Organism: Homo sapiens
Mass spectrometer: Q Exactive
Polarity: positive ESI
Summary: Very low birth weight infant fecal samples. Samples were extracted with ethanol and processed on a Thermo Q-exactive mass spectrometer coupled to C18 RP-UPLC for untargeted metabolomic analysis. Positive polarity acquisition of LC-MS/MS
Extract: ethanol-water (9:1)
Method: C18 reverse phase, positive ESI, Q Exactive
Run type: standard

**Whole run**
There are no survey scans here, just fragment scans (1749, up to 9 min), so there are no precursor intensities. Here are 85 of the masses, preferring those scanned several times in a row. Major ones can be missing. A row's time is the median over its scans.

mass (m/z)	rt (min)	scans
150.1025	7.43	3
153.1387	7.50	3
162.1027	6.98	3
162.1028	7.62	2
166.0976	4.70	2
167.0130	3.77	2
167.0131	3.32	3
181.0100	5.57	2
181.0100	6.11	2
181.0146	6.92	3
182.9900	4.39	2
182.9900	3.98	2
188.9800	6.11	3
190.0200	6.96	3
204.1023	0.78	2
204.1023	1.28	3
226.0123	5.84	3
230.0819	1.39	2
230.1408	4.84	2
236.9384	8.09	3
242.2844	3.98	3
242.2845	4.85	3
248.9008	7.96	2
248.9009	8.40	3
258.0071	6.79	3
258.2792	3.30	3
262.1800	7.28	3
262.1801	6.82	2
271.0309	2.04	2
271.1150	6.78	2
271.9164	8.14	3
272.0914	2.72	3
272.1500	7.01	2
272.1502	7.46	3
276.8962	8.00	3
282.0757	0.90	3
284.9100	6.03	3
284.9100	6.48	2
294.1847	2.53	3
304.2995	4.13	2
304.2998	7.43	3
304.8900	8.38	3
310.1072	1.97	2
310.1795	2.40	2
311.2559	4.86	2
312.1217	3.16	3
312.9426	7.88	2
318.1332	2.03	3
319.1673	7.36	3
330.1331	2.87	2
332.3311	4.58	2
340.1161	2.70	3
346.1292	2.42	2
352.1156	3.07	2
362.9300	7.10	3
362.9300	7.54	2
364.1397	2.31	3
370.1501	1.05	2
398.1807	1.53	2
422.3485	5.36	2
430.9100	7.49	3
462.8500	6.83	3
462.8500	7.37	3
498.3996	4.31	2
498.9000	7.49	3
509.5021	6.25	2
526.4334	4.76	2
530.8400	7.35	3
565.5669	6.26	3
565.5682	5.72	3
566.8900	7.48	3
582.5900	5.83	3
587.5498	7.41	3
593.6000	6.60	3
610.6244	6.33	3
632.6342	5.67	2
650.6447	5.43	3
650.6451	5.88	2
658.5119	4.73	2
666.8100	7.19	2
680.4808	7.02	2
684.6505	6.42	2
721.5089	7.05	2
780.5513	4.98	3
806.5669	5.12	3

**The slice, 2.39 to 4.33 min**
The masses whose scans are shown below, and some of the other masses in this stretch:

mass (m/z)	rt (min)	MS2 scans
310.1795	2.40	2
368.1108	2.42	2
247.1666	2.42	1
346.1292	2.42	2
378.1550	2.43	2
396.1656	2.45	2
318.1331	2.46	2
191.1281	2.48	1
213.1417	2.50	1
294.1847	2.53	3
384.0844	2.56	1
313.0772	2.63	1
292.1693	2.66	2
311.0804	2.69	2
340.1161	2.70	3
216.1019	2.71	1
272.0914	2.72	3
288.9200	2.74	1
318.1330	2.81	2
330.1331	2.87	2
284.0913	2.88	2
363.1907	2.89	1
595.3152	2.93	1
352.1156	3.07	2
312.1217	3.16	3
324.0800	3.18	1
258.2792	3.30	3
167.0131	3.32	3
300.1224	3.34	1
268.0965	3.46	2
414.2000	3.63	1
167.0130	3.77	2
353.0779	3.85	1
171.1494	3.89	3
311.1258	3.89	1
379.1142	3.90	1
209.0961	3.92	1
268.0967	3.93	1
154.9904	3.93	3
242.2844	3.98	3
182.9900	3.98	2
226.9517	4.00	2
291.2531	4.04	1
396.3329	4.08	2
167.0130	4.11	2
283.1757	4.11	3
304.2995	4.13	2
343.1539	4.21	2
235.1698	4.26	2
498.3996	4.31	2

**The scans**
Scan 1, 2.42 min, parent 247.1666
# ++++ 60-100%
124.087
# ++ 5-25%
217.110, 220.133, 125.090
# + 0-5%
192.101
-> Tentative composition C12H19N6+. The call may need more than this one scan.
Annotated peaks:
  124.087 C6H10N3+

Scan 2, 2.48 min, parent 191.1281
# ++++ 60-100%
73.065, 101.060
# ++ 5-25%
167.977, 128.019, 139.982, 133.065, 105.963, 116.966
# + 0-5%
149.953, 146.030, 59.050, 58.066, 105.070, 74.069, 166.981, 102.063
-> C9H19O4+; most likely C9H18O4 as [M+H]+. No structure assigned.
Annotated peaks:
  73.065 C4H9O+
  101.060 C5H9O2+
Structure candidates for C9H18O4 [M+H]+, most likely first:
  1-(1-methoxypropan-2-yloxy)propan-2-yl acetate, COCC(C)OCC(C)OC(C)=O (24%)
  none of these (76%)

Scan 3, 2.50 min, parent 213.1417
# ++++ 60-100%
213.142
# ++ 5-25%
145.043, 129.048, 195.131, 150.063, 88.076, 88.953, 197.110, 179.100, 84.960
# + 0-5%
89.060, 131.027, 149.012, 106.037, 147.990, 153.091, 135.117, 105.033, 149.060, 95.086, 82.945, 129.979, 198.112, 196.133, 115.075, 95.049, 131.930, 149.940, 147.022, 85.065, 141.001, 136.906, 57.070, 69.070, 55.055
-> Losses from the precursor: H2O to 195.131. Low-mass fragments fit 135.117 C10H15+, 95.086 C7H11+, 69.070 C5H9+, 57.070 C4H9+.

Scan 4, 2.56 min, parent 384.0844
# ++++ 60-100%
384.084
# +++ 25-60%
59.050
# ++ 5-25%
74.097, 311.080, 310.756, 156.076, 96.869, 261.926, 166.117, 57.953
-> Tentative composition C18H19KNO6+. Another ion of the same compound would help confirm this.

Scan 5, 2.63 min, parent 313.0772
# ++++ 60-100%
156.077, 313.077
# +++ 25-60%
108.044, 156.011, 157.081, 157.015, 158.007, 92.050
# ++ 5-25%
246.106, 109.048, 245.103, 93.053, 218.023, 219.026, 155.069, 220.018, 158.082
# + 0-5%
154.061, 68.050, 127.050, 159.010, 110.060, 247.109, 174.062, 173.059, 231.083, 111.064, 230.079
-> Low-mass fragments fit 156.077 C6H10N3O2+, 108.044 C6H6NO+, 92.050 C6H6N+.

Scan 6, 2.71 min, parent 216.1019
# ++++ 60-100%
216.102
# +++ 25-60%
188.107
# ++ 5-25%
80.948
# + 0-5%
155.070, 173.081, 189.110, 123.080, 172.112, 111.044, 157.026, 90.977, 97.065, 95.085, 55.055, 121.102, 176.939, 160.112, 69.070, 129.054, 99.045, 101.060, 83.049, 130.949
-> Tentative composition C13H14NO2+.
Annotated peaks:
  111.044 C6H7O2+
  123.080 C8H11O+
  172.112 C12H14N+
  188.107 C12H14NO+
  216.102 C13H14NO2+ (precursor)

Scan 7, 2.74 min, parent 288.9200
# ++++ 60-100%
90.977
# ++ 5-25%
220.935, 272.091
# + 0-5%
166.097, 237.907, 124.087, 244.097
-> Likely inorganic or metal-containing ion.

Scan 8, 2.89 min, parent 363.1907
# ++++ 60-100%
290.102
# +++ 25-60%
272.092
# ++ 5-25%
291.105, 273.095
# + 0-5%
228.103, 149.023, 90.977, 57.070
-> Candidate ion formulas, none certain: C19H27N2O5+, score 0.09.

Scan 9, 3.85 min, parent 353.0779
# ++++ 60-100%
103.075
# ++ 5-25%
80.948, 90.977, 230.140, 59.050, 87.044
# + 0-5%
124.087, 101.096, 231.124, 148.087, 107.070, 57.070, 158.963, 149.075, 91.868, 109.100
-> Low-mass fragments fit 103.075 C5H11O2+, 87.044 C4H7O2+, 59.050 C3H7O+.

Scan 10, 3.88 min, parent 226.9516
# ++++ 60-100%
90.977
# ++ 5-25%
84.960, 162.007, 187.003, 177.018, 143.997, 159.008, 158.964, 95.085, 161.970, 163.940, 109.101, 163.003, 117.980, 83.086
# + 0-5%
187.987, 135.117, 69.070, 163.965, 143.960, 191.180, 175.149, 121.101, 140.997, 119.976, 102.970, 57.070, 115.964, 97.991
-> Likely salt cluster ion.

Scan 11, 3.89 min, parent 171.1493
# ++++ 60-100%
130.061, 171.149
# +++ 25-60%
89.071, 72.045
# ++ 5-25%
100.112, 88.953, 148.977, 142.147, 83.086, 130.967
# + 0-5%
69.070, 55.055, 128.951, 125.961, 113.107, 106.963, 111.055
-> C9H19N2O+; most likely C9H18N2O as [M+H]+. No structure assigned.

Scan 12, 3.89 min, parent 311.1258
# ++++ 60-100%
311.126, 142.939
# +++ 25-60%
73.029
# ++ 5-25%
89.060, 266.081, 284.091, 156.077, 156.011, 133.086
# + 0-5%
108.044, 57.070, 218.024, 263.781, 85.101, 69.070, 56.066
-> Low-mass fragments fit 156.077 C6H10N3O2+, 133.086 C6H13O3+, 89.060 C4H9O2+, 73.029 C3H5O2+.

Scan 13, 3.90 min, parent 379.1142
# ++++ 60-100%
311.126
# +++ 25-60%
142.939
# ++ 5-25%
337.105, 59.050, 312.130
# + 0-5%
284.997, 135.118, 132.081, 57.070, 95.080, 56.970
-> Tentative composition C20H20NaO6+. This scan alone may not settle the call.
Annotated peaks:
  59.050 C3H7O+
  135.118 C10H15+
  337.105 C18H18NaO5+

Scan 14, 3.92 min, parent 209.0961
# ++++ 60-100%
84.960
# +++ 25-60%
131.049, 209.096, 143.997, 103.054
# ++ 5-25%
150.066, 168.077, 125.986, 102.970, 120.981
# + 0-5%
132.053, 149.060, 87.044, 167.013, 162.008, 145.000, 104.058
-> Likely calcium adduct ion: CaC9H17N2O+.

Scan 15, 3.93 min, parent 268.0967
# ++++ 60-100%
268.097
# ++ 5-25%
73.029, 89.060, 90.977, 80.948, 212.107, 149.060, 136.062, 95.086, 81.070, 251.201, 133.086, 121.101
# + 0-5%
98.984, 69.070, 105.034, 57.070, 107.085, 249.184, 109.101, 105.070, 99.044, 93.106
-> Tentative composition C16H14NO3+. This scan alone may not settle the call.

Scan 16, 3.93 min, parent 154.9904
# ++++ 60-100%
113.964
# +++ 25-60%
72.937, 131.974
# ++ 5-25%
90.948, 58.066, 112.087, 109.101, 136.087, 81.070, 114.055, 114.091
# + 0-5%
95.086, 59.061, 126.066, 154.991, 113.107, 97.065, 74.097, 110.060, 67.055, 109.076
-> Likely inorganic or metal-containing ion.

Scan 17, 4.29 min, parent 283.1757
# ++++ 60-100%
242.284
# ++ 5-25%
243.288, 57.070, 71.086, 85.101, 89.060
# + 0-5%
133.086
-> Tentative composition C12H27O7+. This scan alone may not settle the call. Some main peaks are unassigned, so the spectrum may be mixed.

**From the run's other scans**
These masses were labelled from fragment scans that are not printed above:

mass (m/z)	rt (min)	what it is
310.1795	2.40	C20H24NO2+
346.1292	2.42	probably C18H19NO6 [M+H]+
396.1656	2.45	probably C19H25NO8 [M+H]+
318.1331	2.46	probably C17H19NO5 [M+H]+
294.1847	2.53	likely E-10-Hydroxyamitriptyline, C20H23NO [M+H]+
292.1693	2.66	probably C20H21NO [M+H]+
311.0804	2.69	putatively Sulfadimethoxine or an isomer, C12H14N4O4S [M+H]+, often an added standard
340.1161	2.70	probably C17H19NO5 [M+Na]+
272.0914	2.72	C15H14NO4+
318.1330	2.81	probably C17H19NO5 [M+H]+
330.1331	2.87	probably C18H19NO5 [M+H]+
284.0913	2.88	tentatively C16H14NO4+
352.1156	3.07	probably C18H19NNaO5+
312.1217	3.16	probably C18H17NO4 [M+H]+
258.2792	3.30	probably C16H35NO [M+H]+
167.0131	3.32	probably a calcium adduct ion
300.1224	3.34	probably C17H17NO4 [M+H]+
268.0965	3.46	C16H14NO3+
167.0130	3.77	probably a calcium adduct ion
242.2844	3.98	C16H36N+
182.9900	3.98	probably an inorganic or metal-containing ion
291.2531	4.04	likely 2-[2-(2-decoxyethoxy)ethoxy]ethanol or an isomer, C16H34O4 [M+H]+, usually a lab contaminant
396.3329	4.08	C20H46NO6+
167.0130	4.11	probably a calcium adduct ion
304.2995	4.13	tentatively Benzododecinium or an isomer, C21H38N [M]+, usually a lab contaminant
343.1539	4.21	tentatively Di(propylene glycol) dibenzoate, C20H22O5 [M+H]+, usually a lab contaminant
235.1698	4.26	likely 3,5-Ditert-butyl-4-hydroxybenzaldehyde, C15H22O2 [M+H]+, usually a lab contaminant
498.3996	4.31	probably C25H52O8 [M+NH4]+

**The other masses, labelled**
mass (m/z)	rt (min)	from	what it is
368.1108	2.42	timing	probably [M+Na]+ of the molecule that gives 346.1292 (C18H19NO6)
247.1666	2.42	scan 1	tentatively C12H19N6+
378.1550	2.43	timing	probably [M+H-H2O]+ of the molecule that gives 396.1656 (C19H25NO8)
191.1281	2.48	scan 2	probably C9H18O4 [M+H]+
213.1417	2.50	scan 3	unlabelled
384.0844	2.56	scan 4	tentatively C18H19KNO6+
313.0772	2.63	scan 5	unlabelled
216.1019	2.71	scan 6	tentatively C13H14NO2+
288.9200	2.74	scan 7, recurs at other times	probably an inorganic or metal-containing ion (perhaps background, or a peak's tail)
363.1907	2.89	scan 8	unlabelled
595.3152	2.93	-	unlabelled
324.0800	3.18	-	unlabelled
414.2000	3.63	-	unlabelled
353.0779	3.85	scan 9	unlabelled
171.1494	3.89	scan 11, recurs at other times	probably C9H18N2O [M+H]+ (perhaps background, or a peak's tail)
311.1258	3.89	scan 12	unlabelled
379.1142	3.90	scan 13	tentatively C20H20NaO6+
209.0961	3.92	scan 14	probably a calcium adduct ion
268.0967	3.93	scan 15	tentatively C16H14NO3+
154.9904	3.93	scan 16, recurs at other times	probably an inorganic or metal-containing ion (perhaps background, or a peak's tail)
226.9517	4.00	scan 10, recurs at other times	probably a salt cluster ion (perhaps background, or a peak's tail)
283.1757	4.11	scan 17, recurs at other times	tentatively C12H27O7+ (the spectrum may be mixed) (perhaps background, or a peak's tail)

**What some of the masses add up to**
- At 2.42 min, 2 masses probably come from one molecule, C18H19NO6: 346.1292 [M+H]+ and 368.1108 [M+Na]+.
- At 2.45 min, 2 masses probably come from one molecule, C19H25NO8: 396.1656 [M+H]+ and 378.1550 [M+H-H2O]+.